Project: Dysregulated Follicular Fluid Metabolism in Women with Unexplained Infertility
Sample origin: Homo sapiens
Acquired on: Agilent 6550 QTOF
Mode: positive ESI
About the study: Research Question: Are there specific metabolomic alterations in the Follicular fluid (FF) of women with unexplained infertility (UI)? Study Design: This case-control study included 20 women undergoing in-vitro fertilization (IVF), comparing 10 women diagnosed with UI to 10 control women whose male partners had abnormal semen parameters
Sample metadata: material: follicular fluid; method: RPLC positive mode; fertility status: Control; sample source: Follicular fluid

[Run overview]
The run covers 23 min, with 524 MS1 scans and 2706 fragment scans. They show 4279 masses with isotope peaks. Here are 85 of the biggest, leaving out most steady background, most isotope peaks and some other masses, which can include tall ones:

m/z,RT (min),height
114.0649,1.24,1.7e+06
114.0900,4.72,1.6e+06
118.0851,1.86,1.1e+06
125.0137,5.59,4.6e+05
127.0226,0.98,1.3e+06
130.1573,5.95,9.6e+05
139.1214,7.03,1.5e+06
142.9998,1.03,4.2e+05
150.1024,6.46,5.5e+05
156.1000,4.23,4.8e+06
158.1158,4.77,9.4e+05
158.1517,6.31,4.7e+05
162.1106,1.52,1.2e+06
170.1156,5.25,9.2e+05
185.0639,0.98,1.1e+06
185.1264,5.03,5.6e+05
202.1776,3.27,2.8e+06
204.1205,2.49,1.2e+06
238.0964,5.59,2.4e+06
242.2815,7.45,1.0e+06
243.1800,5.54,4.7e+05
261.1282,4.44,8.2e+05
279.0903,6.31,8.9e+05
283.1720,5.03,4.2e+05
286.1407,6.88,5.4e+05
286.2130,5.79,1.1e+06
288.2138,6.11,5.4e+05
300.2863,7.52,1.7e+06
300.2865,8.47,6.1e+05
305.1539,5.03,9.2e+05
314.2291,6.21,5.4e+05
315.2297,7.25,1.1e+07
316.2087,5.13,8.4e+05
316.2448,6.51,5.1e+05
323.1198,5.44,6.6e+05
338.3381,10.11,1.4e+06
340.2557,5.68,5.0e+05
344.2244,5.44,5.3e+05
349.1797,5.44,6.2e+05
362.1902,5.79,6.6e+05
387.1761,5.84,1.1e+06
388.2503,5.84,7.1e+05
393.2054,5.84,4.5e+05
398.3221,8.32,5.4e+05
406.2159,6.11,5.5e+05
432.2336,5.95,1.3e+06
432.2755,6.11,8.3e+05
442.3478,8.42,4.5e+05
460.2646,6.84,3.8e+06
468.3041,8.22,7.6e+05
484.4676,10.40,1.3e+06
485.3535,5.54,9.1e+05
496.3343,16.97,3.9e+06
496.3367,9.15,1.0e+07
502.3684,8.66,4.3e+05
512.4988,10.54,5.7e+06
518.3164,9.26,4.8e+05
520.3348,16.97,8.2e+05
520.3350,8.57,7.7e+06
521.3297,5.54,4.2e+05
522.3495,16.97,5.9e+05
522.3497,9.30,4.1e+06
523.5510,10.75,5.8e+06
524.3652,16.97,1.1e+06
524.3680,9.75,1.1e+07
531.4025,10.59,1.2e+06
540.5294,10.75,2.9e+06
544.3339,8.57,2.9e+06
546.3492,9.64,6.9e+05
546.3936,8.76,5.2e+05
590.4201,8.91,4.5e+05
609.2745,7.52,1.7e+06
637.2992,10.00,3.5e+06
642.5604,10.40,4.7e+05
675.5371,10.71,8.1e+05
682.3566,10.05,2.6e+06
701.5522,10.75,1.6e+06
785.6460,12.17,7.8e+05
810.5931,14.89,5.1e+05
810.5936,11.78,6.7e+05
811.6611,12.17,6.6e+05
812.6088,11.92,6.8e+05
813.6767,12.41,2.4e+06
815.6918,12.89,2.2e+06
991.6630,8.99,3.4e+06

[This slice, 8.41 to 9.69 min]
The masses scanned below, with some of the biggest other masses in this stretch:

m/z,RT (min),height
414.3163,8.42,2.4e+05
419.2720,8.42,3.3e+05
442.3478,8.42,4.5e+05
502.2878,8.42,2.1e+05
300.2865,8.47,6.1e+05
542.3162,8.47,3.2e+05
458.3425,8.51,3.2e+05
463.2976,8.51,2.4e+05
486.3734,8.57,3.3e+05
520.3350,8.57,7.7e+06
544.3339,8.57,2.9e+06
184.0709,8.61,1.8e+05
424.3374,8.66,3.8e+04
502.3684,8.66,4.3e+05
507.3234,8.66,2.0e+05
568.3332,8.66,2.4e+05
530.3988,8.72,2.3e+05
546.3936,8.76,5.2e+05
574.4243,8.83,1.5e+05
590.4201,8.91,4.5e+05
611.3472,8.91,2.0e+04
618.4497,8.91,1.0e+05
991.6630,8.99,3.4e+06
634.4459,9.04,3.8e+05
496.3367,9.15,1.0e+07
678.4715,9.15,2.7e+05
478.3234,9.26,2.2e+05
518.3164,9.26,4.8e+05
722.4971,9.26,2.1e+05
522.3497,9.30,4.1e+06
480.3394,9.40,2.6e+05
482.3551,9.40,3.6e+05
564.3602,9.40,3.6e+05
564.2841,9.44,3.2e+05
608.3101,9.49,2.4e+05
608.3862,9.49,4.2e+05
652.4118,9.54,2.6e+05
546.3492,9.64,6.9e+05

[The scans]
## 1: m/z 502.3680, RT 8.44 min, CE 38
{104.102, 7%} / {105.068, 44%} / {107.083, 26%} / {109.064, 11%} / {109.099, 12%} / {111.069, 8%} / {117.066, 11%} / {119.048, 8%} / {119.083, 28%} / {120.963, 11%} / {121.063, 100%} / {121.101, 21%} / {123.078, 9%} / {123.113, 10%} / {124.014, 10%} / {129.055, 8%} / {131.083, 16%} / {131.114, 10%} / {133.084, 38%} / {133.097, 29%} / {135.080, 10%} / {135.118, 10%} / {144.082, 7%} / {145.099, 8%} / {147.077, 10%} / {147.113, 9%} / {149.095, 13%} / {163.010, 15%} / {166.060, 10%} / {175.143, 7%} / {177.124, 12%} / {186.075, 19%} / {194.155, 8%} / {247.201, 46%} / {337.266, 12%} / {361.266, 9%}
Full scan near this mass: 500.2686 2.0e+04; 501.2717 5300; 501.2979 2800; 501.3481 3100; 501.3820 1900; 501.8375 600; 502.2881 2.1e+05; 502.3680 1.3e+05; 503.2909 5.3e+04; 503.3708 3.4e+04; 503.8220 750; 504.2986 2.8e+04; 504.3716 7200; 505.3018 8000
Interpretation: Low-mass fragments fit 135.080 C9H11O+, 121.101 C9H13+. Formula: undetermined. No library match. The spectrum may be mixed.

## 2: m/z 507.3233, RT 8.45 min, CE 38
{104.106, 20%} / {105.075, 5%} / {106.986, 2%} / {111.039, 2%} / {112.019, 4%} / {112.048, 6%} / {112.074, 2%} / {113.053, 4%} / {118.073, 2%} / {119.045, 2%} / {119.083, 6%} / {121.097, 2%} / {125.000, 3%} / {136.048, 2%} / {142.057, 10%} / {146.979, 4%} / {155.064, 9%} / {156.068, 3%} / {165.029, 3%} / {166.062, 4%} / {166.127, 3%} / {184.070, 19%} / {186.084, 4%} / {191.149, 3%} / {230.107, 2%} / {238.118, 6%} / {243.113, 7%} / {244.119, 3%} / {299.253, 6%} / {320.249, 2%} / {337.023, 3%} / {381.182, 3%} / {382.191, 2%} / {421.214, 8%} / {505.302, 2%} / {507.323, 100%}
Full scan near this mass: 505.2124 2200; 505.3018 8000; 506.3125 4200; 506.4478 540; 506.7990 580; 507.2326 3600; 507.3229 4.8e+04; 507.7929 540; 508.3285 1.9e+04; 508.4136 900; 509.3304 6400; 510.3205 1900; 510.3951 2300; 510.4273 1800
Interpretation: Low-mass fragments fit 104.106 C5H14NO+. Formula: undetermined. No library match.

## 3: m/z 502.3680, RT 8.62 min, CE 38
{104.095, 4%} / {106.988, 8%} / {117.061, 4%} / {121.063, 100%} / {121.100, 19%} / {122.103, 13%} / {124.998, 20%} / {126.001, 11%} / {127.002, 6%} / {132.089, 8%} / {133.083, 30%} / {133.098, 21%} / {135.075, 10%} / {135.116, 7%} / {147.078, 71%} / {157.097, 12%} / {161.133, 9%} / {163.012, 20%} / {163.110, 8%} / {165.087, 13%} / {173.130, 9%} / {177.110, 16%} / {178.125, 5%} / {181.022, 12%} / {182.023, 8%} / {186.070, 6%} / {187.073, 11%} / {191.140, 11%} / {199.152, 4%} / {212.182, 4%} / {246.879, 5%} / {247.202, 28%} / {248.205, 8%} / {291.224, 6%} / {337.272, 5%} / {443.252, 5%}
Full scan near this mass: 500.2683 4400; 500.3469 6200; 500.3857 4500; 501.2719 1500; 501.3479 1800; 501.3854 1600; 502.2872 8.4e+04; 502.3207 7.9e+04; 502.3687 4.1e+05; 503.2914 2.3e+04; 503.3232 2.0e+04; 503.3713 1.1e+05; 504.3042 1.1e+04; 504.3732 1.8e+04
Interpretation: Low-mass fragments fit 135.116 C10H15+, 127.002 C5H3O4+, 121.100 C9H13+. Formula: undetermined. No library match.

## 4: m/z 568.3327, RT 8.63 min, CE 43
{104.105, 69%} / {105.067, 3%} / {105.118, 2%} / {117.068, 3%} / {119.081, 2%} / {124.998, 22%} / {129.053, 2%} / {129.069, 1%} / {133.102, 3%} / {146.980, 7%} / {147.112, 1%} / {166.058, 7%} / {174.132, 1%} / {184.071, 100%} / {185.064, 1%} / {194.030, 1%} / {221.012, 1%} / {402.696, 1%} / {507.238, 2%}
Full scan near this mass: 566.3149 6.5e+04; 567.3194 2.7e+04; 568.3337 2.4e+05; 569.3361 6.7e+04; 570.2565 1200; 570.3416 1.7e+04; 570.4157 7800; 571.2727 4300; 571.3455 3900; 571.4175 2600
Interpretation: Ion C30H51NO7P+, likely [M+H]+ of C30H50NO7P; structure open. Class: Glycerophospholipids.
Fragment ions: 184.071 C5H15NO4P+ | 124.998 C2H6O4P+ | 104.105 C5H14NO+

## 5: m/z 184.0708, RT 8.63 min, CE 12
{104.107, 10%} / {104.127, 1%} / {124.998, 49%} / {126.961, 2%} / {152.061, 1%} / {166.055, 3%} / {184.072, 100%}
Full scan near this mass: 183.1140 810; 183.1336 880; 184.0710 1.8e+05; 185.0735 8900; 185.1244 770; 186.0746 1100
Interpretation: Composition C5H15NO4P+; not identified further. This scan alone may not settle the call.
Fragment ions: 184.072 C5H15NO4P+ precursor | 124.998 C2H6O4P+ loss of C3H9N

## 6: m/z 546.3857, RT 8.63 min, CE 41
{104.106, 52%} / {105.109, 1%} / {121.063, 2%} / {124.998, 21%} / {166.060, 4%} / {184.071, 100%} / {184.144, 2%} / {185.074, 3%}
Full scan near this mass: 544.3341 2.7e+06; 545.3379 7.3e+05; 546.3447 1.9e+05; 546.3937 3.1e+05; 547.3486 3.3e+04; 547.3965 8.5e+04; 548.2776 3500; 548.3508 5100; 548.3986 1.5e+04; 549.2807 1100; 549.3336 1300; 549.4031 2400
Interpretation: Tentatively the lipid LPC O-21:3 (C29H56NO6P, [M+H]+).
Fragment ions: 184.071 C5H15NO4P+ | 124.998 C2H6O4P+ | 104.106 C5H14NO+

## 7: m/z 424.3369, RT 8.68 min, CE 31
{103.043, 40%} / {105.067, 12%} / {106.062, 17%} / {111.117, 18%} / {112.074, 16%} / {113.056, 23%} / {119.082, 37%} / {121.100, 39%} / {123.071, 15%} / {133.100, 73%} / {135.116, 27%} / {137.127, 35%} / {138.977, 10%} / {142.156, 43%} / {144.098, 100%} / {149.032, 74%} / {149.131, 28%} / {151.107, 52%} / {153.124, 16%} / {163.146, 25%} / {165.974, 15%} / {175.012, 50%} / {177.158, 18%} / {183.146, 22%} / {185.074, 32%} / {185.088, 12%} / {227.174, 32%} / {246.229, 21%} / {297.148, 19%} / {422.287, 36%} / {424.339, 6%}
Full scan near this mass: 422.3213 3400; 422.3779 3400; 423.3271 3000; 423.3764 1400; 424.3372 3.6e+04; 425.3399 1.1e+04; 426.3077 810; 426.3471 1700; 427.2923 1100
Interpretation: Ion formula probably C25H46NO4+. This scan alone may not settle the call. Some main peaks are unassigned, so the spectrum may be mixed.

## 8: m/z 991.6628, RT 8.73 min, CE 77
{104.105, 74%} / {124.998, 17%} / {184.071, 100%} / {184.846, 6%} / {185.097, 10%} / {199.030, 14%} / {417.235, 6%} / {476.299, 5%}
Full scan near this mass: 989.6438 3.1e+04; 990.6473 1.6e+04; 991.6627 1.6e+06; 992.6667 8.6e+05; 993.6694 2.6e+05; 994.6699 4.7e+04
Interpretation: Ion formula probably C48H101N2O14P2+.
Fragment ions: 184.071 C5H15NO4P+ | 124.998 C2H6O4P+

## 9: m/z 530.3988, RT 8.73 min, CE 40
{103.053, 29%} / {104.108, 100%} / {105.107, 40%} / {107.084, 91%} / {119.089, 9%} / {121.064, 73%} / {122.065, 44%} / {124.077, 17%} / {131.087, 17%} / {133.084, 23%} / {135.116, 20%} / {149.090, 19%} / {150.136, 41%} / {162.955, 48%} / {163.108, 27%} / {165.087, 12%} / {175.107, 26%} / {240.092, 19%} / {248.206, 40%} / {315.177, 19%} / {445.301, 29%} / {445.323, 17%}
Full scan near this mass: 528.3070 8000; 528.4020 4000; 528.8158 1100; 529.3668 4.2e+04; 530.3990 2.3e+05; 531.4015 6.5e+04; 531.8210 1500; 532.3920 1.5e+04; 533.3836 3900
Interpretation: Low-mass fragments fit 149.090 C5H13N2O3+, 135.116 C10H15+, 103.053 C8H7+. Formula: undetermined. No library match.

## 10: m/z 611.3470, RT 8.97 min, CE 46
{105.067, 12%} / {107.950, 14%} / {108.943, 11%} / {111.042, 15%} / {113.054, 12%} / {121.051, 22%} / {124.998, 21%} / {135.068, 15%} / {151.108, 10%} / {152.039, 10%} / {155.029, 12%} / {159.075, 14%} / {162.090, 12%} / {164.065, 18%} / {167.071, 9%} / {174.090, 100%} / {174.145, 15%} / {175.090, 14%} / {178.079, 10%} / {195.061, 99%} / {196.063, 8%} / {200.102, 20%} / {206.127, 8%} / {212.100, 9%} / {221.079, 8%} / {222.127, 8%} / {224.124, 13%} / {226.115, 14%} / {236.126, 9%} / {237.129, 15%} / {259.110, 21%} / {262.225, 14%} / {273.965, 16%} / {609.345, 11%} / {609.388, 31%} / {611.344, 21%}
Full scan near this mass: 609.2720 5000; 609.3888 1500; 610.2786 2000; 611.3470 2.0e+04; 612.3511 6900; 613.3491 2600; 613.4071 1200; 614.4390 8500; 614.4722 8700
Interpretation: Low-mass fragments fit 159.075 C6H11N2O3+. Formula: undetermined. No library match.

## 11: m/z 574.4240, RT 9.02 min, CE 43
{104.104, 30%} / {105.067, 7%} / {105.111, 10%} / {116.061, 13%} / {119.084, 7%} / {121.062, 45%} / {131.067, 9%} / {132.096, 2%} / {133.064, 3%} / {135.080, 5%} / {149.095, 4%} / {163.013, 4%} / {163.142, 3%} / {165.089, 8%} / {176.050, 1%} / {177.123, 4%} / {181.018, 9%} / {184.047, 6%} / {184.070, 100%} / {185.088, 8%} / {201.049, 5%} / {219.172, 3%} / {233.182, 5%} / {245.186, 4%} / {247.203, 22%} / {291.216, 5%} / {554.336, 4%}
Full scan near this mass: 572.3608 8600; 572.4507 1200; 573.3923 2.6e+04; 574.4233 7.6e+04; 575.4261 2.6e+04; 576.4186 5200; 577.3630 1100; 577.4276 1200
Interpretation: Low-mass fragments fit 135.080 C9H11O+, 119.084 C9H11+. Formula: undetermined. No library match.

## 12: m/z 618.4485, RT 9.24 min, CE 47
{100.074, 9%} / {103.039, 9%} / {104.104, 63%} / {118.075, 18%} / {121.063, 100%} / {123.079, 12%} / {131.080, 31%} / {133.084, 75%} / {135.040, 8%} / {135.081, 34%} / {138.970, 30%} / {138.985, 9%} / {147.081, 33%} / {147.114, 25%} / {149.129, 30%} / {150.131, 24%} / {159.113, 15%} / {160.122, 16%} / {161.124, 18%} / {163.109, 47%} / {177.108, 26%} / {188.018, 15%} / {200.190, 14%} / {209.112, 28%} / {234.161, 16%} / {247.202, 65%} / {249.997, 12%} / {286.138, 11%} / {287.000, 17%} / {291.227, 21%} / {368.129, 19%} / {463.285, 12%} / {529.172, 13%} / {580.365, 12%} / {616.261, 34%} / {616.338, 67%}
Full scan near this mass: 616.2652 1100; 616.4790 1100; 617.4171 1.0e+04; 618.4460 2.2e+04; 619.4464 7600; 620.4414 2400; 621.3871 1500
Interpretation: Low-mass fragments fit 131.080 C5H11N2O2+, 103.039 C4H7O3+. Formula: undetermined. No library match.

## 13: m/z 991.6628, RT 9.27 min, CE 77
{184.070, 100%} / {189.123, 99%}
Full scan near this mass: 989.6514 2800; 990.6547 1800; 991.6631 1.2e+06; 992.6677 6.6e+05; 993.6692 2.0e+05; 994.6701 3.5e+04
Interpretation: Ion formula probably C48H101N2O14P2+. This ion alone may not settle the call.

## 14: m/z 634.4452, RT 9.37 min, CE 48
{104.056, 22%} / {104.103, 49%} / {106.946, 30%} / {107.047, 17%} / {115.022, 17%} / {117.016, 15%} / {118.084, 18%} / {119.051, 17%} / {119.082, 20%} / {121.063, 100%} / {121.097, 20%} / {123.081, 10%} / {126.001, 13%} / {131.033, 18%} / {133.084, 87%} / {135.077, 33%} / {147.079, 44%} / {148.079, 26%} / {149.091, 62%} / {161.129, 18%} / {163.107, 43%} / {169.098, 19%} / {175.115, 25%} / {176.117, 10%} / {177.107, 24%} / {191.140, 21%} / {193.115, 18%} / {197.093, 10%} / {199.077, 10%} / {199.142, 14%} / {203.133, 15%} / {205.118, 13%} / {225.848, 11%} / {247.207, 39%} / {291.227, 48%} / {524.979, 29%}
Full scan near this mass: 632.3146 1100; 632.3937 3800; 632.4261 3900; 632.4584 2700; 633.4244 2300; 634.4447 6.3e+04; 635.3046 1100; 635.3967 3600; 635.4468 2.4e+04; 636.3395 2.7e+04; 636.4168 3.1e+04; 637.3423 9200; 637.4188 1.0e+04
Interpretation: Composition C33H64NO10+; not identified further. This scan alone may not settle the call. Some main peaks are unassigned, so the spectrum may be mixed.

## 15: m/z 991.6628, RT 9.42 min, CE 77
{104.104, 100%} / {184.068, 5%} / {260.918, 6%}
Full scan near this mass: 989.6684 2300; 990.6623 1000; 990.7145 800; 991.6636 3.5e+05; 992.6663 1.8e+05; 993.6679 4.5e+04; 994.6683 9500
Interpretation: Ion formula probably C48H101N2O14P2+. This ion alone may not settle the call. Some main peaks are unassigned, so the spectrum may be mixed.

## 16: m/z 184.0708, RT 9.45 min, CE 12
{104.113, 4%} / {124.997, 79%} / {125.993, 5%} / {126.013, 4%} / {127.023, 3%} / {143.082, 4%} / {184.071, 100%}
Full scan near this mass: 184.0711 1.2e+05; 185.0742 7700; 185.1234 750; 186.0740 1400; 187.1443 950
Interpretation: Composition C5H15NO4P+; not identified further. This scan alone may not settle the call.

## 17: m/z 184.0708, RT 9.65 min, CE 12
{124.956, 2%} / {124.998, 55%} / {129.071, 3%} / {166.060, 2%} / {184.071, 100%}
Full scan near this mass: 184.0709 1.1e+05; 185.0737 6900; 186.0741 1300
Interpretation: Composition C5H15NO4P+; not identified further. This scan alone may not settle the call.
Fragment ions: 184.071 C5H15NO4P+ precursor | 124.998 C2H6O4P+ loss of C3H9N

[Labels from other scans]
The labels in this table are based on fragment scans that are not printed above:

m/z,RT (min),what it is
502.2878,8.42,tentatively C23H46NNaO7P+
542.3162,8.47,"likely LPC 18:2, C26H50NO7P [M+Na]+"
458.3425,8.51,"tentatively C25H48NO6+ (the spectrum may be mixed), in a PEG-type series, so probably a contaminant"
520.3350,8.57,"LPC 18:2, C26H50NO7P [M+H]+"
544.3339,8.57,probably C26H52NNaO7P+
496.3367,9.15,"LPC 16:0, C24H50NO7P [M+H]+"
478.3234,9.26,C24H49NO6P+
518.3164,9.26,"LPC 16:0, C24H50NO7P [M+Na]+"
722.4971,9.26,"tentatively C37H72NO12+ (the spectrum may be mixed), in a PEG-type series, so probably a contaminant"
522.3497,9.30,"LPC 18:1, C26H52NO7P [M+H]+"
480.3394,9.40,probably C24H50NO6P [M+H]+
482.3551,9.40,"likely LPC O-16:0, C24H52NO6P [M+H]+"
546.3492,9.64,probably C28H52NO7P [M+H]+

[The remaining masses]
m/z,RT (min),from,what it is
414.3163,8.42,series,"probably a PEG-type polymer or detergent, in a series with steps of C2H4O"
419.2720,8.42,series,"probably a PEG-type polymer or detergent, in a series with steps of C2H4O"
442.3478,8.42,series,"probably a PEG-type polymer or detergent, in a series with steps of C2H4O"
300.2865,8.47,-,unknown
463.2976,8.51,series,"probably a PEG-type polymer or detergent, in a series with steps of C2H4O"
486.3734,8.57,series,"probably a PEG-type polymer or detergent, in a series with steps of C2H4O"
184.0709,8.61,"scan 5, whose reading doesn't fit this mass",unknown
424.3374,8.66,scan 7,tentatively C25H46NO4+ (the spectrum may be mixed)
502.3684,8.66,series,"probably a PEG-type polymer or detergent, in a series with steps of C2H4O"
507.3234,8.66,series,"probably a PEG-type polymer or detergent, in a series with steps of C2H4O"
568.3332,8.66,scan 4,probably C30H50NO7P [M+H]+
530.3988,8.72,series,"probably a PEG-type polymer or detergent, in a series with steps of C2H4O"
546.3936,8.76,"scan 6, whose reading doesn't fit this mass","probably a PEG-type polymer or detergent, in a series with steps of C2H4O"
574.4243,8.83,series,"probably a PEG-type polymer or detergent, in a series with steps of C2H4O"
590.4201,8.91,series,"probably a PEG-type polymer or detergent, in a series with steps of C2H4O"
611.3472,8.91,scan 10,unknown
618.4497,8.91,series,"probably a PEG-type polymer or detergent, in a series with steps of C2H4O"
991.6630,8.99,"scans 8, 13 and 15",tentatively C48H101N2O14P2+
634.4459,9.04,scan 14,"probably C33H64NO10+ (the spectrum may be mixed), in a PEG-type series, so probably a contaminant"
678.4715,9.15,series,"probably a PEG-type polymer or detergent, in a series with steps of C2H4O"
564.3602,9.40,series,"probably a PEG-type polymer or detergent, in a series with steps of C2H4O"
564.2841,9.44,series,"probably a PEG-type polymer or detergent, in a series with steps of C2H4O"
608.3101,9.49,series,"probably a PEG-type polymer or detergent, in a series with steps of C2H4O"
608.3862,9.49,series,"probably a PEG-type polymer or detergent, in a series with steps of C2H4O"
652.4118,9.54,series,"probably a PEG-type polymer or detergent, in a series with steps of C2H4O"